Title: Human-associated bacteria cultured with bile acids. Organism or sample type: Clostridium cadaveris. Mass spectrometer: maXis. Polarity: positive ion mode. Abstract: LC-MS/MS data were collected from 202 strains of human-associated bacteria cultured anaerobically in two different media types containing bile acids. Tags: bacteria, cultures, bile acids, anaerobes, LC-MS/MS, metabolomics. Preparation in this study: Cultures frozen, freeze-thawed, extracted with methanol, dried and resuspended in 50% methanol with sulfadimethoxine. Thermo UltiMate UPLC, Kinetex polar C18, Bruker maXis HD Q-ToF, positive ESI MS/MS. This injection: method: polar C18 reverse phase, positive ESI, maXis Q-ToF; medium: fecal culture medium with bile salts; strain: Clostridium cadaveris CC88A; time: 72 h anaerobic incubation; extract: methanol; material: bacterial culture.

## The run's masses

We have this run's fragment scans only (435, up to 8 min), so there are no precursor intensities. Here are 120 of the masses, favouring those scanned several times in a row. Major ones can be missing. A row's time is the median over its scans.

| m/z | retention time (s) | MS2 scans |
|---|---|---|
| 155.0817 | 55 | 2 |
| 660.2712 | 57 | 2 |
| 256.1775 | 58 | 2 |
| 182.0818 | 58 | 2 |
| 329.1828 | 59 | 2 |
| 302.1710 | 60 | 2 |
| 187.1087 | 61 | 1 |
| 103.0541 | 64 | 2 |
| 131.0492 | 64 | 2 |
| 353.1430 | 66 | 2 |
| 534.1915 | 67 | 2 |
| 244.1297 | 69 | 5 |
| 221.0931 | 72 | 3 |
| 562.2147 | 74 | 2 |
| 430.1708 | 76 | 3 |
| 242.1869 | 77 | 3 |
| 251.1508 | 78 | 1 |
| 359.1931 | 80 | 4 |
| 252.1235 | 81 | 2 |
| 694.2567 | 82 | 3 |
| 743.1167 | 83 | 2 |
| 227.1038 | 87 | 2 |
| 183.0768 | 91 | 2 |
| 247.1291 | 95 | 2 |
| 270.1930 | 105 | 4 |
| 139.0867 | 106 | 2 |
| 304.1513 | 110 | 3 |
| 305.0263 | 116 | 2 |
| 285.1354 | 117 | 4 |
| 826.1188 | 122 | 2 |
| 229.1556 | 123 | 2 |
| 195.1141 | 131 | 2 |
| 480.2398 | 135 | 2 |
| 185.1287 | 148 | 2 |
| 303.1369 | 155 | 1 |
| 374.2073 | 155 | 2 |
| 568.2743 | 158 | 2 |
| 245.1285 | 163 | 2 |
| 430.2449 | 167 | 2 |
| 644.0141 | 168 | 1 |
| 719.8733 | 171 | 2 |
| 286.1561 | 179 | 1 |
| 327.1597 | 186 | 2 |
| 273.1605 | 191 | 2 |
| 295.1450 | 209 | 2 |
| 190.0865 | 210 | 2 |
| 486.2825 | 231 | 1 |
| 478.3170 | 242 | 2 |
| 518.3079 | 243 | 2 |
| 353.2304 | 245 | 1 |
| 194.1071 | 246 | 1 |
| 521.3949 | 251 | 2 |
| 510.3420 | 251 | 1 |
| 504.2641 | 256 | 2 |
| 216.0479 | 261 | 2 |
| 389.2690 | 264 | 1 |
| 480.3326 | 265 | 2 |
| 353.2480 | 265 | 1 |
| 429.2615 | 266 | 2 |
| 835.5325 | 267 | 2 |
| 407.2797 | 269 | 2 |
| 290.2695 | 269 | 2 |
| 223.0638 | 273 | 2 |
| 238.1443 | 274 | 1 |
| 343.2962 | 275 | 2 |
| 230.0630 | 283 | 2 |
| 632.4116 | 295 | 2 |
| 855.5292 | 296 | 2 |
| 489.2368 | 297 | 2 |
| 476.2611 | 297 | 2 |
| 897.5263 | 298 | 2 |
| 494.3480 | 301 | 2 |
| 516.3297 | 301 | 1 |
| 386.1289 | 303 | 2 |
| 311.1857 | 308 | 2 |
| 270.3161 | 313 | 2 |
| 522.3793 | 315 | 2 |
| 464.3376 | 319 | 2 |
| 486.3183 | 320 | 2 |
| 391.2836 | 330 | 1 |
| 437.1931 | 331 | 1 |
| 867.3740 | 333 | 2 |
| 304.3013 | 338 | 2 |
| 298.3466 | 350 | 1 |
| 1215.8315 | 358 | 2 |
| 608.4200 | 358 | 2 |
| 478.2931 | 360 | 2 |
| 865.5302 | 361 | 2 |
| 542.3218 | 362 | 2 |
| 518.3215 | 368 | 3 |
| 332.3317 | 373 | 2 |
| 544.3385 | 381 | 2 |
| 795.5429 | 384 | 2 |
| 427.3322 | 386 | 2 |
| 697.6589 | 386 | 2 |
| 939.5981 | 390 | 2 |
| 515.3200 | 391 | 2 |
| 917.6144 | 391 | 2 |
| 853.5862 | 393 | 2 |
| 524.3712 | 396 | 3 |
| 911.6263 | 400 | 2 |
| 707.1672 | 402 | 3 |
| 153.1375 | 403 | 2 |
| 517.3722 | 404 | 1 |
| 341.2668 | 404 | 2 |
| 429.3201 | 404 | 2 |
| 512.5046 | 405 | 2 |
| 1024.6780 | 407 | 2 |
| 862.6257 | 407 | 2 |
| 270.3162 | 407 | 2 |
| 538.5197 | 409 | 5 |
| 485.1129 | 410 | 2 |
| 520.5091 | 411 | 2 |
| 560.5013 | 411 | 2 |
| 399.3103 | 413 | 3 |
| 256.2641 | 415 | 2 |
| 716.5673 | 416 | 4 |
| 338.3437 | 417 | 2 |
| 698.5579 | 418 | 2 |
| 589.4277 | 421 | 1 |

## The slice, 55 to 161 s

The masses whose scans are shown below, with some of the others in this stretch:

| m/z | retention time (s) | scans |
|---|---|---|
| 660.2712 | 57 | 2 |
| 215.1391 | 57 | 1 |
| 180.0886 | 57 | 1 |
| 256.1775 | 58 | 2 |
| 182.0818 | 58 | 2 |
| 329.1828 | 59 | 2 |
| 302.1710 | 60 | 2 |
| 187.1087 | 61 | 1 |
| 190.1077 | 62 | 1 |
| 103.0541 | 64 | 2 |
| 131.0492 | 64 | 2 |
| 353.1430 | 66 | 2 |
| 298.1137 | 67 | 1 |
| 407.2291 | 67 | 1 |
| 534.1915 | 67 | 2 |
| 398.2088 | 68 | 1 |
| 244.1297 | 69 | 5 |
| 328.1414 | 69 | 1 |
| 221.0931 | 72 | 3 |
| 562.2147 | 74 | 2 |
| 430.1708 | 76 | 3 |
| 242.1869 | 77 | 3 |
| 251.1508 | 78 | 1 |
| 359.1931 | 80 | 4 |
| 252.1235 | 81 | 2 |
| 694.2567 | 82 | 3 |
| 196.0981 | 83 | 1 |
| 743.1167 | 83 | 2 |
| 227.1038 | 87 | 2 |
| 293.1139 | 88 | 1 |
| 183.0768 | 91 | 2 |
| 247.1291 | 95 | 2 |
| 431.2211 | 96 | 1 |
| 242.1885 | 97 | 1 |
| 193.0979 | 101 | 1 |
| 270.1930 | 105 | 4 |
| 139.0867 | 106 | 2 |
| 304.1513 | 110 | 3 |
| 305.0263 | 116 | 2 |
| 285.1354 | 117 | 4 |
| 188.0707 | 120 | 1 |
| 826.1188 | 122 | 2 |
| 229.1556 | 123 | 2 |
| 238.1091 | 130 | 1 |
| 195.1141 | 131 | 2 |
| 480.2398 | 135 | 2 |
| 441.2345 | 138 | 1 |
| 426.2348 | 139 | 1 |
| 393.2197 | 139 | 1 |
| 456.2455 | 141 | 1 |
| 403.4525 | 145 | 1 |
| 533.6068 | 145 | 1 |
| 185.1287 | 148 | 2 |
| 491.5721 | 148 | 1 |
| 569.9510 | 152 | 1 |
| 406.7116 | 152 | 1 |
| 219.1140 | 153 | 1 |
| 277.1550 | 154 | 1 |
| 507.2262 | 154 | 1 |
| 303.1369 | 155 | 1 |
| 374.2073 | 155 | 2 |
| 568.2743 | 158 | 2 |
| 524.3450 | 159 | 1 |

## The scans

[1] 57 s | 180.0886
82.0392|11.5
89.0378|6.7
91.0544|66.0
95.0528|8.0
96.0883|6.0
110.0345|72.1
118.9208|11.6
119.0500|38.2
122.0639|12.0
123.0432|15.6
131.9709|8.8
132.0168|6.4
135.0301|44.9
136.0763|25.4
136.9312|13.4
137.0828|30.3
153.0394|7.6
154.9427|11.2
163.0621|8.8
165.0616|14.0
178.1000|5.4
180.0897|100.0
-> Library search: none. Candidate ion formulas, none certain: C7H10N5O+ 0.76. The first would be C7H9N5O as [M+H]+. Assuming C7H10N5O+: peaks explained: 163.0621 C7H7N4O+, 137.0828 C6H9N4+, 135.0301 C5H3N4O+, 110.0345 C4H4N3O+, 82.0392 C3H4N3+. Neutral losses: NH3 to 163.0621, HNCO to 137.0828, C2H7N to 135.0301.

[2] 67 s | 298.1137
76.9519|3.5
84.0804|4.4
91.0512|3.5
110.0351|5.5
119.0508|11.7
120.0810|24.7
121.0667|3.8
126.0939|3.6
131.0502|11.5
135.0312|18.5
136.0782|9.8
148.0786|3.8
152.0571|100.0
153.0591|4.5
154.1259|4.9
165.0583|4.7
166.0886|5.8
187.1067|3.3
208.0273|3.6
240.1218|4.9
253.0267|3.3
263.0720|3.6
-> Composition C11H16N5O5+; not identified further.
Annotated peaks:
- 152.0571: C5H6N5O+
- 135.0312: C7H5NO2+•
- 120.0810: C8H10N+
- 110.0351: C4H4N3O+
- 84.0804: C5H10N+

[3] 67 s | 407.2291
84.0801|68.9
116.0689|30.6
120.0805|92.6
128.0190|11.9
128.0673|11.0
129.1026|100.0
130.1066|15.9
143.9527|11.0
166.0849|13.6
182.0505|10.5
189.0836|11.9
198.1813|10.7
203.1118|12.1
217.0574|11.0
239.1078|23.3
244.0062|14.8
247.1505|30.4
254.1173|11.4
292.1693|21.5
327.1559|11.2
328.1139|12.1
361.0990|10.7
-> Best ion formula, uncertain: C20H31N4O5+.
Ranked candidates for C20H30N4O5 [M+H]+:
- TMC-52D, NCCCNCCCCNC(=O)C(Cc1ccccc1)NC(=O)C1OC1C(=O)O: 0.07
- TMC-52C, NCCCCNCCCNC(=O)C(Cc1ccccc1)NC(=O)C1OC1C(=O)O: 0.05
- none of these: 0.88
Annotated peaks:
- 327.1559: C18H21N3O3+•
- 292.1693: C18H20N4+•
- 217.0574: C6H9N4O5+
- 166.0849: C7H10N4O+•
- 129.1026: C6H13N2O+
- 120.0805: C8H10N+
- 84.0801: C5H10N+

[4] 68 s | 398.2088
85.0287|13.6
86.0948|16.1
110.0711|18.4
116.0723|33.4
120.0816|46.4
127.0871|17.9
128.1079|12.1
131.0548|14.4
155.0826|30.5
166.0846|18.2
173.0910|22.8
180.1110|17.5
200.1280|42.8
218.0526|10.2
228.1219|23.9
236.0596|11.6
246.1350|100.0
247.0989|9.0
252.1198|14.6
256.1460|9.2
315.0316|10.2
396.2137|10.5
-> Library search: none. Formula: undetermined. By mass alone: 128.1079 C7H14NO+, 127.0871 C6H11N2O+, 120.0816 C8H10N+, 110.0711 C5H8N3+, 85.0287 C4H5O2+. Commonly read as 120.0816 (phenylalanine immonium), 110.0711 (histidine immonium), though other structures fit.

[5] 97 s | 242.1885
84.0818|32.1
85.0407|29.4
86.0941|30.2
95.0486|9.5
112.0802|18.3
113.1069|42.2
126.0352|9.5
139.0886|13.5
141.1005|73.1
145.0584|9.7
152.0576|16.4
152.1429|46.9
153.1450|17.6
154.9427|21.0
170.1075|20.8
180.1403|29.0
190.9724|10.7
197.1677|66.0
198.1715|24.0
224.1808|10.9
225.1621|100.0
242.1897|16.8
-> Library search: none. Formula: undetermined. Neutral losses: NH3 to 225.1621, CH3NO to 197.1677. By mass alone: 152.1429 C10H18N+.

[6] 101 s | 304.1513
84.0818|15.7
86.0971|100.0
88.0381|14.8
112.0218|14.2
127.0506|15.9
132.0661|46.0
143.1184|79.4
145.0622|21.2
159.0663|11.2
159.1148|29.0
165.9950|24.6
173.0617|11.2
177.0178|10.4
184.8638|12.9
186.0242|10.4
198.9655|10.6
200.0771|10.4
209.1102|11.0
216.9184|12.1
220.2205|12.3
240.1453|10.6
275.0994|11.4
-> Best ion formula, uncertain: C12H22N3O6+. This scan alone may not settle the call.

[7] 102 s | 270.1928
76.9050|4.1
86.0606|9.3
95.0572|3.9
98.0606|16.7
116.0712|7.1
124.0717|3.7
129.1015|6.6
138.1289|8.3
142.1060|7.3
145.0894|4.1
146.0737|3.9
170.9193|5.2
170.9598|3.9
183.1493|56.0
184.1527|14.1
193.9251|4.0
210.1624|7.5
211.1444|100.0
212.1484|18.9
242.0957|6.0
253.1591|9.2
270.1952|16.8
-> Best ion formula, uncertain: C12H24N5O2+.
Ranked candidates for C12H23N5O2 [M+H]+:
- cyclo(L-Leu-Arg), CC(C)CC1NC(=O)C(CCCNC(=N)N)NC1=O: 0.39
- CCC(C)C1NC(=O)C(CCCNC(=N)N)NC1=O (in silico): 0.03
- none of these: 0.58
Annotated peaks:
- 270.1952: C12H24N5O2+ precursor
- 211.1444: C11H19N2O2+
- 183.1493: C10H19N2O+
- 129.1015: C6H13N2O+
- 116.0712: C5H10NO2+
- 98.0606: C5H8NO+
- 86.0606: C4H8NO+

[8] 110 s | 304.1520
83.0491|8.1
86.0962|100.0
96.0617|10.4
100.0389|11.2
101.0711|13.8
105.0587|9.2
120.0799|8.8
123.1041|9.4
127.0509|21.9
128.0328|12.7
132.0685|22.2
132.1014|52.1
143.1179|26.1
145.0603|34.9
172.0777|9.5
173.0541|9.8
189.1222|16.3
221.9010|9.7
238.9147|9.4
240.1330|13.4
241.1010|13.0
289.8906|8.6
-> Composition C12H22N3O6+; not identified further. This scan alone may not settle the call.
Ranked candidates for C12H21N3O6 [M+H]+:
- Asp-Gly-Leu, CC(C)CC(NC(=O)CNC(=O)C(N)CC(=O)O)C(=O)O: 0.17
- Asp-Gly-Ile, CCC(C)C(NC(=O)CNC(=O)C(N)CC(=O)O)C(=O)O: 0.05
- Gly-Asp-Ile, CCC(C)C(NC(=O)C(CC(=O)O)NC(=O)CN)C(=O)O: 0.04
- Leu-Gly-Asp, CC(C)CC(N)C(=O)NCC(=O)NC(CC(=O)O)C(=O)O: 0.03
- none of these: 0.71
Annotated peaks:
- 240.1330: C11H18N3O3+
- 145.0603: C5H9N2O3+
- 143.1179: C7H15N2O+
- 132.1014: C6H14NO2+
- 132.0685: C8H8N2+•
- 127.0509: C5H7N2O2+
- 120.0799: C8H10N+
- 101.0711: C4H9N2O+
- 100.0389: C4H6NO2+
- 86.0962: C5H12N+
- 83.0491: C5H7O+

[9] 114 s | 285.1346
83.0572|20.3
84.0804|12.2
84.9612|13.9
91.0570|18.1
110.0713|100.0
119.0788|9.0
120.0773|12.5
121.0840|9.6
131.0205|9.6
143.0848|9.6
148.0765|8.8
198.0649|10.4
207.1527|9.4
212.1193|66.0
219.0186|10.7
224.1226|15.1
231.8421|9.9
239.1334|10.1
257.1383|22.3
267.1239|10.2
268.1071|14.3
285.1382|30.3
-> C15H17N4O2+; most likely C15H16N4O2 as [M+H]+. No structure assigned.
Ranked candidates for C15H16N4O2 [M+H]+:
- CYCLO(-HIS-PHE), O=C1NC(Cc2cnc[nH]2)C(=O)NC1Cc1ccccc1: 0.39
- 1-benzyl-3-(1H-imidazol-5-ylmethyl)piperazine-2,5-dione, O=C1CN(Cc2ccccc2)C(=O)C(Cc2cnc[nH]2)N1: 0.08
- none of these: 0.53
Annotated peaks:
- 268.1071: C15H14N3O2+
- 267.1239: C15H15N4O+
- 257.1383: C14H17N4O+
- 212.1193: C13H14N3+
- 148.0765: C9H10NO+
- 143.0848: C11H11+
- 120.0773: C3H10N3O2+
- 110.0713: C5H8N3+
- 84.0804: C5H10N+

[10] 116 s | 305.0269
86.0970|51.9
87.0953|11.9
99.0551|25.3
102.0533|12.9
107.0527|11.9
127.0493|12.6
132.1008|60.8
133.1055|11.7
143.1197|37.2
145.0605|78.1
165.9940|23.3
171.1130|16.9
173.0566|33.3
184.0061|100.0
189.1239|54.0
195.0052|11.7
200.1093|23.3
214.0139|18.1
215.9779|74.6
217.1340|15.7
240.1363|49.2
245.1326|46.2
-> Composition C10H13N2O5S2+; not identified further. This scan alone may not settle the call.

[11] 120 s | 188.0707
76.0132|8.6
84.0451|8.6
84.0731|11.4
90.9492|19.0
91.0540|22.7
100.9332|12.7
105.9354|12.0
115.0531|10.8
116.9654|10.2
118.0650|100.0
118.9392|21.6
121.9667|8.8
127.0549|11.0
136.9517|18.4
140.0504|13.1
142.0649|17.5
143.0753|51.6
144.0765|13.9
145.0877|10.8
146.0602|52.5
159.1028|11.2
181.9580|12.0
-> Composition C11H10NO2+; not identified further.
Annotated peaks:
- 146.0602: C9H8NO+
- 142.0649: C10H8N+
- 140.0504: C10H6N+
- 127.0549: C10H7+
- 118.0650: C8H8N+
- 91.0540: C7H7+
- 84.0451: C4H6NO+

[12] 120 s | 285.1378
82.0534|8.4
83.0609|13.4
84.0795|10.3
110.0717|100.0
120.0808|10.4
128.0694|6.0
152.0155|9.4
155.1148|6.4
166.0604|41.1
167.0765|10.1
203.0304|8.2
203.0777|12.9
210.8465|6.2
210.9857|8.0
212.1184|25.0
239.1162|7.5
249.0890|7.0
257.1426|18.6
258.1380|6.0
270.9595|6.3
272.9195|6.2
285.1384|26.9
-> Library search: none. Candidate ion formulas, none certain: C12H21N4O2S+ 0.14. Neutral losses: CO to 257.1426. By mass alone: 120.0808 C8H10N+, 83.0609 C4H7N2+.

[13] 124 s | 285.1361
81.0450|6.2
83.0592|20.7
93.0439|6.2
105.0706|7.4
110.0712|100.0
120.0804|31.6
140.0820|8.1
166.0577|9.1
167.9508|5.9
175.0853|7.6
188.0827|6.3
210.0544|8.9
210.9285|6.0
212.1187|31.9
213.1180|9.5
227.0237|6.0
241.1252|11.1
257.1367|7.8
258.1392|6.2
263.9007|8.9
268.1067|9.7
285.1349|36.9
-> Best ion formula, uncertain: C15H17N4O2+. This scan alone may not settle the call.
Ranked candidates for C15H16N4O2 [M+H]+:
- CYCLO(-HIS-PHE), O=C1NC(Cc2cnc[nH]2)C(=O)NC1Cc1ccccc1: 0.10
- none of these: 0.90
Annotated peaks:
- 285.1349: C15H17N4O2+ precursor
- 268.1067: C15H14N3O2+
- 212.1187: C13H14N3+
- 210.0544: C13H8NO2+
- 188.0827: C10H10N3O+
- 140.0820: C6H10N3O+
- 120.0804: C8H10N+
- 110.0712: C5H8N3+
- 105.0706: C8H9+
- 93.0439: C5H5N2+
- 81.0450: C4H5N2+

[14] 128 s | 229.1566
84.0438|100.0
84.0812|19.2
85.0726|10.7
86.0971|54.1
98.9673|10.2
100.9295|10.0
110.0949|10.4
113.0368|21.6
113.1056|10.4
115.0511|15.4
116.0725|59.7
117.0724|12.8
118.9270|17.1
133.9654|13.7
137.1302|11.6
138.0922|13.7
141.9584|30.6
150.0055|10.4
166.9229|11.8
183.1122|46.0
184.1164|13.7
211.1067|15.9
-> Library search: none. Formula: undetermined. Neutral losses: C3H9NO2 to 138.0922. By mass alone: 138.0922 C8H12NO+, 86.0971 C5H12N+, 84.0812 C5H10N+. Commonly read as 86.0971 (leucine or isoleucine immonium), 84.0812 (lysine or pipecolate immonium), though other structures fit.

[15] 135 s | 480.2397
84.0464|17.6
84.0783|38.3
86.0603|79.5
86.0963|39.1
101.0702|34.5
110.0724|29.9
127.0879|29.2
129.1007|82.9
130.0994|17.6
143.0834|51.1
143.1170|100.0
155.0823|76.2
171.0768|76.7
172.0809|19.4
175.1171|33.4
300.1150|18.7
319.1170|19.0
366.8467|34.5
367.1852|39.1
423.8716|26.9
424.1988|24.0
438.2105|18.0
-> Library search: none. Formula: undetermined. By mass alone: 101.0702 C4H9N2O+, 86.0963 C5H12N+, 86.0603 C4H8NO+. Commonly read as 86.0963 (leucine or isoleucine immonium), though other structures fit.

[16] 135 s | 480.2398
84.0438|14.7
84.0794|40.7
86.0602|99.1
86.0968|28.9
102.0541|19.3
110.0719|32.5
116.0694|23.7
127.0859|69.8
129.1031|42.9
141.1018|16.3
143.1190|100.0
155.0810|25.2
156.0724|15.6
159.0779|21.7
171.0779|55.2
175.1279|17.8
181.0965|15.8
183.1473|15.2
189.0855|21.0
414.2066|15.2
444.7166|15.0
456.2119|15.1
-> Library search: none. Formula: undetermined. By mass alone: 129.1031 C6H13N2O+, 102.0541 C4H8NO2+, 86.0968 C5H12N+, 86.0602 C4H8NO+, 84.0438 C4H6NO+. Commonly read as 86.0968 (leucine or isoleucine immonium), though other structures fit.

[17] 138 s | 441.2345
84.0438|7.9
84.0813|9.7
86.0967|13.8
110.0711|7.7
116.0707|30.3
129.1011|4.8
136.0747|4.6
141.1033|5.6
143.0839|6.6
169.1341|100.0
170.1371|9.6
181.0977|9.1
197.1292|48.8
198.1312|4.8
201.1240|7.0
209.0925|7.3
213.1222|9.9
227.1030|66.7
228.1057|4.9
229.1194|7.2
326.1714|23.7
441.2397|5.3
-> C20H33N4O7+; most likely C20H32N4O7 as [M+H]+. No structure assigned. Class: Polypeptides.
Ranked candidates for C20H32N4O7 [M+H]+:
- CC(C)C(NC(=O)C1CCCN1)C(=O)NC(CCC(=O)O)C(=O)N1CCCC1C(=O)O (in silico): 0.22
- none of these: 0.78
Annotated peaks:
- 441.2397: C20H33N4O7+ precursor
- 326.1714: C15H24N3O5+
- 229.1194: C10H17N2O4+
- 227.1030: C10H15N2O4+
- 213.1222: C10H17N2O3+
- 209.0925: C10H13N2O3+
- 201.1240: C9H17N2O3+
- 197.1292: C10H17N2O2+
- 181.0977: C9H13N2O2+
- 169.1341: C9H17N2O+
- 141.1033: C7H13N2O+
- 116.0707: C5H10NO2+
- 110.0711: C5H8N3+
- 86.0967: C5H12N+
- 84.0813: C5H10N+
- 84.0438: C4H6NO+

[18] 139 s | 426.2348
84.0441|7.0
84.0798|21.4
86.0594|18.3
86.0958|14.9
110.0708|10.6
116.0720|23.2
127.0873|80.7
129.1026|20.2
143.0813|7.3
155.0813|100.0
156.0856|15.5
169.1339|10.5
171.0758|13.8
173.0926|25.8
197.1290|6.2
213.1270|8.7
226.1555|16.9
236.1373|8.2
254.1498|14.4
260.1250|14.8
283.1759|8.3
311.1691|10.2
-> [M+H]+ of C19H31N5O6; a weak lead is CC(C)C(NC(=O)C1CCCN1C(=O)CN)C(=O)NCC(=O)N1CCCC1C(=O)O or something close to it.
Annotated peaks:
- 283.1759: C13H23N4O3+
- 260.1250: C10H18N3O5+
- 254.1498: C12H20N3O3+
- 226.1555: C11H20N3O2+
- 213.1270: C15H17O+
- 197.1290: C10H17N2O2+
- 173.0926: C7H13N2O3+
- 171.0758: C7H11N2O3+
- 169.1339: C9H17N2O+
- 155.0813: C7H11N2O2+
- 143.0813: C6H11N2O2+
- 129.1026: C6H13N2O+
- 127.0873: C6H11N2O+
- 110.0708: C5H8N3+
- 86.0958: C5H12N+
- 86.0594: C4H8NO+
- 84.0441: C4H6NO+

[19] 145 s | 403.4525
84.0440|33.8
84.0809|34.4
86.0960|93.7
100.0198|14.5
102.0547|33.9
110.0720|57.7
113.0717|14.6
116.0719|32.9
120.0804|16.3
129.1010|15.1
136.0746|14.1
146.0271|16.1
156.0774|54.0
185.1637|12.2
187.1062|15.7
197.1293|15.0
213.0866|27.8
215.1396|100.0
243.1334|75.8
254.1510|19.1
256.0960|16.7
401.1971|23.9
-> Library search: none. Formula: undetermined. By mass alone: 120.0804 C8H10N+, 113.0717 C5H9N2O+, 102.0547 C4H8NO2+, 86.0960 C5H12N+, 84.0809 C5H10N+, 84.0440 C4H6NO+. Commonly read as 120.0804 (phenylalanine immonium), 86.0960 (leucine or isoleucine immonium), 84.0809 (lysine or pipecolate immonium), though other structures fit.

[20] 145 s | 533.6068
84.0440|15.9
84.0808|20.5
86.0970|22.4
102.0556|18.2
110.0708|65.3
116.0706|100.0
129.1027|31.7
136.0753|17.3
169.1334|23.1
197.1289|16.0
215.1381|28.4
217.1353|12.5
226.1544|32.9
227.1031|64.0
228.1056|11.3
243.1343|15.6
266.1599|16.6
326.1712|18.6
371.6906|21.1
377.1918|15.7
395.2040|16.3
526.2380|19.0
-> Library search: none. Formula: undetermined. By mass alone: 129.1027 C6H13N2O+, 116.0706 C5H10NO2+, 110.0708 C5H8N3+, 102.0556 C4H8NO2+, 86.0970 C5H12N+, 84.0808 C5H10N+, 84.0440 C4H6NO+. Commonly read as 110.0708 (histidine immonium), 86.0970 (leucine or isoleucine immonium), 84.0808 (lysine or pipecolate immonium), though other structures fit.

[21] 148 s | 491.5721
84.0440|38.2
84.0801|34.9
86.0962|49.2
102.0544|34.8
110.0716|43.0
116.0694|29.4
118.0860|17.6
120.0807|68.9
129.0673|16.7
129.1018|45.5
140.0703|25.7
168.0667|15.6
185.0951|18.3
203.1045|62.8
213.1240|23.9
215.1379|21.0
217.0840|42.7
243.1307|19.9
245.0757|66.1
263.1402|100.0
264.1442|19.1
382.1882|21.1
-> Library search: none. Formula: undetermined. By mass alone: 120.0807 C8H10N+, 118.0860 C5H12NO2+, 102.0544 C4H8NO2+, 86.0962 C5H12N+, 84.0801 C5H10N+, 84.0440 C4H6NO+. Commonly read as 120.0807 (phenylalanine immonium), 86.0962 (leucine or isoleucine immonium), 84.0801 (lysine or pipecolate immonium), though other structures fit.

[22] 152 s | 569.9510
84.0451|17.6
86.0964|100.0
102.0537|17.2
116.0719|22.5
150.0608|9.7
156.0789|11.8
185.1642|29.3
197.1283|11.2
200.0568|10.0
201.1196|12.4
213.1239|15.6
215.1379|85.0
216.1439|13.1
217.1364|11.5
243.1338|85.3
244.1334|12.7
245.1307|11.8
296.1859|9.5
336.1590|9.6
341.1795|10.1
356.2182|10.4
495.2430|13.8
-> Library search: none. Formula: undetermined. By mass alone: 86.0964 C5H12N+, 84.0451 C4H6NO+. Commonly read as 86.0964 (leucine or isoleucine immonium), 84.0451 (glutamate or glutamine fragment), though other structures fit.

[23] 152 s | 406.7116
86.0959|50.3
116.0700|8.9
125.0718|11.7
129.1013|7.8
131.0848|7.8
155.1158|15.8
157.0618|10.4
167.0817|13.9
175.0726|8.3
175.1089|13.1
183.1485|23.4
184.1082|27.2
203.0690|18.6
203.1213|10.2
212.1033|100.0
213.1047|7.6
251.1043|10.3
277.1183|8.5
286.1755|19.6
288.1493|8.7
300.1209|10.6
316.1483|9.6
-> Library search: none. Formula: undetermined. By mass alone: 131.0848 C10H11+, 125.0718 C6H9N2O+, 116.0700 C5H10NO2+, 86.0959 C5H12N+. Commonly read as 86.0959 (leucine or isoleucine immonium), though other structures fit.

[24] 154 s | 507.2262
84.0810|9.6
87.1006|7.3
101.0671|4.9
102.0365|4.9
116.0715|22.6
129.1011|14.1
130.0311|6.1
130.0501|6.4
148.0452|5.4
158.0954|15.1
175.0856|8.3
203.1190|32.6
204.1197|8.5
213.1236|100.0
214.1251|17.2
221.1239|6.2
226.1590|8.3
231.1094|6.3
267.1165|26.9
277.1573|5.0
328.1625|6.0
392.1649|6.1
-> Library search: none. Formula: undetermined. By mass alone: 130.0501 C5H8NO3+, 116.0715 C5H10NO2+, 84.0810 C5H10N+.

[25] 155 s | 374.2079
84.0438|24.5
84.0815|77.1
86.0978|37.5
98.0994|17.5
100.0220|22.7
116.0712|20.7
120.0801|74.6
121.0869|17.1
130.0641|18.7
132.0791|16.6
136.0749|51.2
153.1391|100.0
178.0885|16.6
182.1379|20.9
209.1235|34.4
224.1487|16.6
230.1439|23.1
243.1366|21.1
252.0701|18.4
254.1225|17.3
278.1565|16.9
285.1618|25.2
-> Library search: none. Formula: undetermined. By mass alone: 153.1391 C9H17N2+, 121.0869 C5H13O3+, 120.0801 C8H10N+, 116.0712 C5H10NO2+, 84.0815 C5H10N+, 84.0438 C4H6NO+. Commonly read as 120.0801 (phenylalanine immonium), 84.0815 (lysine or pipecolate immonium), 84.0438 (glutamate or glutamine fragment), though other structures fit.

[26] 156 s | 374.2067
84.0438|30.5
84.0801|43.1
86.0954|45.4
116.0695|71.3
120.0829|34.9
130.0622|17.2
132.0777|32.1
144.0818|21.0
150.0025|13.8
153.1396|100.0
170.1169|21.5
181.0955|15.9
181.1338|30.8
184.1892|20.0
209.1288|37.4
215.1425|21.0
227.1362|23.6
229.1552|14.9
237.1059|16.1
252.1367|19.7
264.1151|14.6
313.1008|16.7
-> [M+H]+ of C20H27N3O4; best candidate, uncertain: NC(Cc1ccccc1)C(=O)N1CCC(C(=O)N2CCCC2C(=O)O)CC1.
Ranked candidates for C20H27N3O4 [M+H]+:
- NC(Cc1ccccc1)C(=O)N1CCC(C(=O)N2CCCC2C(=O)O)CC1: 0.68
- none of these: 0.32
Annotated peaks:
- 264.1151: C18H16O2+•
- 252.1367: C14H20O4+•
- 229.1552: C11H21N2O3+
- 215.1425: C15H19O+
- 209.1288: C11H17N2O2+
- 181.1338: C10H17N2O+
- 170.1169: C9H16NO2+
- 153.1396: C9H17N2+
- 132.0777: C4H10N3O2+
- 84.0801: C5H10N+
- 84.0438: C4H6NO+

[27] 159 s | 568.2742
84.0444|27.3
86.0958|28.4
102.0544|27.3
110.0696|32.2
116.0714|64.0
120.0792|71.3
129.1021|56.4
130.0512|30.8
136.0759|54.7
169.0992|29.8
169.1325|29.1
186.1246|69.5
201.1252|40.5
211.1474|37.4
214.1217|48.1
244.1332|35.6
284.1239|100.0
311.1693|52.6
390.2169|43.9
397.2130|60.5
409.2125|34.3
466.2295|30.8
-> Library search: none. Formula: undetermined. By mass alone: 136.0759 C8H10NO+, 116.0714 C5H10NO2+, 102.0544 C4H8NO2+, 86.0958 C5H12N+, 84.0444 C4H6NO+. Commonly read as 136.0759 (tyrosine immonium), 86.0958 (leucine or isoleucine immonium), 84.0444 (glutamate or glutamine fragment), though other structures fit.

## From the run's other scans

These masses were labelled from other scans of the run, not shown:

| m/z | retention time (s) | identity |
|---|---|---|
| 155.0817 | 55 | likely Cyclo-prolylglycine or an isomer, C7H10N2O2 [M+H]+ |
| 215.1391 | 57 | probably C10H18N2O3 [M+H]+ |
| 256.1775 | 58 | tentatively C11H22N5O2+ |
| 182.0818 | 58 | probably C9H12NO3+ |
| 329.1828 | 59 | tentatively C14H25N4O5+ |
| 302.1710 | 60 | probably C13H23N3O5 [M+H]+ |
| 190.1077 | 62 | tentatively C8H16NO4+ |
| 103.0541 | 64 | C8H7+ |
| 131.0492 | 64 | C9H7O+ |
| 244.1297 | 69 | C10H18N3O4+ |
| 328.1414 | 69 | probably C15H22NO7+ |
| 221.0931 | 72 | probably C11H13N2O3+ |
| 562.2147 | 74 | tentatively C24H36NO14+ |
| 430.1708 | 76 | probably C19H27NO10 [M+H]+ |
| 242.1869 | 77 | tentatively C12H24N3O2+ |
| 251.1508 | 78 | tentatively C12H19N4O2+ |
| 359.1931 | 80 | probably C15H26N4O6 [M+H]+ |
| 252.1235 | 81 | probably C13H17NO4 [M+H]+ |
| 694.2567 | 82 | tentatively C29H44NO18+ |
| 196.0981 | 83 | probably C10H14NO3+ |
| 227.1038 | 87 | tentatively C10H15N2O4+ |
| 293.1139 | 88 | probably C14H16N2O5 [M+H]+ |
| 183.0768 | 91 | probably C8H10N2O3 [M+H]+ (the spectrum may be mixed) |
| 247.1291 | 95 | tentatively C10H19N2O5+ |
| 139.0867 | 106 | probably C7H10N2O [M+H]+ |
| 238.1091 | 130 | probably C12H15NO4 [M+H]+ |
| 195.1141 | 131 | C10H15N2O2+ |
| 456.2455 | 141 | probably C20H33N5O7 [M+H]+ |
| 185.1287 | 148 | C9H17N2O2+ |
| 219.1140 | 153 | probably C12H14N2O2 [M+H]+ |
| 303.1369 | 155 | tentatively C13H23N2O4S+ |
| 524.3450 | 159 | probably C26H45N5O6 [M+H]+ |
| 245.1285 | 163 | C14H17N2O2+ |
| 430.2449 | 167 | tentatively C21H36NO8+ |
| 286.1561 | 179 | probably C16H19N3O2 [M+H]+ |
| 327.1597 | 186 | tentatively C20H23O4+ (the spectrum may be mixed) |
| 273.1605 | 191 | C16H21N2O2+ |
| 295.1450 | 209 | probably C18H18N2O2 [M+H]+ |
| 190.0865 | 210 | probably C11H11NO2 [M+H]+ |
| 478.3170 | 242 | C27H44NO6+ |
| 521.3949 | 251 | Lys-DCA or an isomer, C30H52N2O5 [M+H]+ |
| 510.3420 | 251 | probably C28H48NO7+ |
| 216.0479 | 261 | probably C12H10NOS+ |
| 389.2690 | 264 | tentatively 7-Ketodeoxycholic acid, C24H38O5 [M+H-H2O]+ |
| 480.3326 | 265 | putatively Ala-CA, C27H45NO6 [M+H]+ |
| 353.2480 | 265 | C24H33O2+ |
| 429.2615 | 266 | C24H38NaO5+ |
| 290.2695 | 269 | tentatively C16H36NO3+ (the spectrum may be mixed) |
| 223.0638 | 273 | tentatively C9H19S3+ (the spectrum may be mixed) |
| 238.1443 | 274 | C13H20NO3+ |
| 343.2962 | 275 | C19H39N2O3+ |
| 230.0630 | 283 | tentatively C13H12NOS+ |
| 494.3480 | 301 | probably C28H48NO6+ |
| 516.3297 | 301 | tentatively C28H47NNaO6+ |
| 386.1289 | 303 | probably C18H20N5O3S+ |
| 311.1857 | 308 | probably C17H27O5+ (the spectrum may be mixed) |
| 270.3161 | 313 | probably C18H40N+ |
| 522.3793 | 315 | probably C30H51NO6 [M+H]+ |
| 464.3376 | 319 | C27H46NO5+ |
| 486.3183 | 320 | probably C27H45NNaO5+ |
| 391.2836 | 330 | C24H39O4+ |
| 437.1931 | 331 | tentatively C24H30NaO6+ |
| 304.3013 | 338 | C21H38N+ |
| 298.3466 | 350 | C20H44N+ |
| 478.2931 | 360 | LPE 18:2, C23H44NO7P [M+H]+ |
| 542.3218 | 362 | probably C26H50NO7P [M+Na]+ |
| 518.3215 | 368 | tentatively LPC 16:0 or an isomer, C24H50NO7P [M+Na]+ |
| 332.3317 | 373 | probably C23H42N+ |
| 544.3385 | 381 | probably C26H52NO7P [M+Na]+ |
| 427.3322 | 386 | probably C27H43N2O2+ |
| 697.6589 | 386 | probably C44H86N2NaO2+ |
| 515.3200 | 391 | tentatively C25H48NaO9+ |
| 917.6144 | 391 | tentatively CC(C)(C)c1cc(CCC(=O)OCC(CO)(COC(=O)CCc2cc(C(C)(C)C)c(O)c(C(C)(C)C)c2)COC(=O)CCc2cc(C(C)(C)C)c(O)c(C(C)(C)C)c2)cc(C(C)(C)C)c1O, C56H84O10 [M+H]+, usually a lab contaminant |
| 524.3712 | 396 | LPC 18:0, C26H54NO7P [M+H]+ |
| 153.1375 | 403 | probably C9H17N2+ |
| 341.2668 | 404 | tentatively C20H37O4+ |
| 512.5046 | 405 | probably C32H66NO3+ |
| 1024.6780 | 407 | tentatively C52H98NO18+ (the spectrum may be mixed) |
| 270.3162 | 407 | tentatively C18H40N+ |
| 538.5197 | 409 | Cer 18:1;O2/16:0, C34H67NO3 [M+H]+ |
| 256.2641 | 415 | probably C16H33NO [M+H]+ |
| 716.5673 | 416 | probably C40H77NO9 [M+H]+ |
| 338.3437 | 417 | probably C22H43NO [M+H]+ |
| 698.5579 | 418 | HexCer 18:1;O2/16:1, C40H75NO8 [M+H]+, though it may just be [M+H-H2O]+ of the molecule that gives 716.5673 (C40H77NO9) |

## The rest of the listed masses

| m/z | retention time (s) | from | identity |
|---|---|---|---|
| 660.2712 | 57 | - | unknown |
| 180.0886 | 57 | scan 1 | unknown |
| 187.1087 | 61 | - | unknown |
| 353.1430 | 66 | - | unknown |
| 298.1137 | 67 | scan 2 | C11H16N5O5+ |
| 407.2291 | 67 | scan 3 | tentatively C20H31N4O5+ |
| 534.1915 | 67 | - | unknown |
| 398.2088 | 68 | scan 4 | unknown |
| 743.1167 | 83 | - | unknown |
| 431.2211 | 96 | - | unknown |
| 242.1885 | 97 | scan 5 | unknown |
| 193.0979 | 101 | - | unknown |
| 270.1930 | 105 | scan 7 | tentatively C12H24N5O2+ |
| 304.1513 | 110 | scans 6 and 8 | tentatively C12H22N3O6+ |
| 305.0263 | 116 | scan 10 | probably C10H13N2O5S2+ |
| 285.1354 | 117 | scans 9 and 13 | probably C15H16N4O2 [M+H]+ |
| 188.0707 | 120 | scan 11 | C11H10NO2+ |
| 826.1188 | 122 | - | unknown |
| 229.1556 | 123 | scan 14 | unknown |
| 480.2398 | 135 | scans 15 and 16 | unknown |
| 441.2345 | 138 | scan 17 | probably C20H32N4O7 [M+H]+ |
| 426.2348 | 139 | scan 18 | tentatively CC(C)C(NC(=O)C1CCCN1C(=O)CN)C(=O)NCC(=O)N1CCCC1C(=O)O or an isomer, C19H31N5O6 [M+H]+ |
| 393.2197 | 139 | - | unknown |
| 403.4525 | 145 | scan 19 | unknown |
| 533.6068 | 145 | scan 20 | unknown |
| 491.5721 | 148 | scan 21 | unknown |
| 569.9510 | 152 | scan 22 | unknown |
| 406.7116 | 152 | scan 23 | unknown |
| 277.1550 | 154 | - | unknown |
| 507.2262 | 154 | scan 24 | unknown |
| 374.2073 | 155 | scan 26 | tentatively NC(Cc1ccccc1)C(=O)N1CCC(C(=O)N2CCCC2C(=O)O)CC1, C20H27N3O4 [M+H]+ |
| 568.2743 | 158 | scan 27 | unknown |
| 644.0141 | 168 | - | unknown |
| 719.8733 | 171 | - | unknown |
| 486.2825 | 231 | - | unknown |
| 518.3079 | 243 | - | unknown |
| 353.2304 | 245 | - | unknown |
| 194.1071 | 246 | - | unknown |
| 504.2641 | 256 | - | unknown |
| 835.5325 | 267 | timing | probably [2M+Na]+ of the molecule that gives 389.2690 (tentatively 7-Ketodeoxycholic acid) |
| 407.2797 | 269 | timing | probably [M+H]+ of the molecule that gives 389.2690 (tentatively 7-Ketodeoxycholic acid) |
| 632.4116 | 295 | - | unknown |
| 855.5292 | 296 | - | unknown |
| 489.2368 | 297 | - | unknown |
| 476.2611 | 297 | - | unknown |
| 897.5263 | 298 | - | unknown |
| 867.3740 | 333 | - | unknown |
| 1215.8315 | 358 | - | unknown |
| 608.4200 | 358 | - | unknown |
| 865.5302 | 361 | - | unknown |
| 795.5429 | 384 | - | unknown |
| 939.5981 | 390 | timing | probably [M+Na]+ of the molecule that gives 917.6144 (C56H84O10), usually a lab contaminant |
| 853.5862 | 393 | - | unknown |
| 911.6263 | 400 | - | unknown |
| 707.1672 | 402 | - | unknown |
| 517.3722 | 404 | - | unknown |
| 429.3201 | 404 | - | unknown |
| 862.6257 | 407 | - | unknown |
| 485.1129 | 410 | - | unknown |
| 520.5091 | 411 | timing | probably [M+H-H2O]+ of the molecule that gives 538.5197 (Cer 18:1;O2/16:0) |
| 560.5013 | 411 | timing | probably [M+Na]+ of the molecule that gives 538.5197 (Cer 18:1;O2/16:0) |
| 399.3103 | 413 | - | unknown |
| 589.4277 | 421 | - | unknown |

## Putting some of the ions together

- At 264 s, 3 masses probably come from one molecule, tentatively 7-Ketodeoxycholic acid (C24H38O5): 389.2690 [M+H-H2O]+, 407.2797 [M+H]+ and 835.5325 [2M+Na]+.
- At 391 s, 2 masses probably come from one molecule, tentatively CC(C)(C)c1cc(CCC(=O)OCC(CO)(COC(=O)CCc2cc(C(C)(C)C)c(O)c(C(C)(C)C)c2)COC(=O)CCc2cc(C(C)(C)C)c(O)c(C(C)(C)C)c2)cc(C(C)(C)C)c1O (C56H84O10), usually a lab contaminant: 917.6144 [M+H]+ and 939.5981 [M+Na]+.
- At 409 s, 3 masses probably come from one molecule, Cer 18:1;O2/16:0 (C34H67NO3): 538.5197 [M+H]+, 560.5013 [M+Na]+ and 520.5091 [M+H-H2O]+.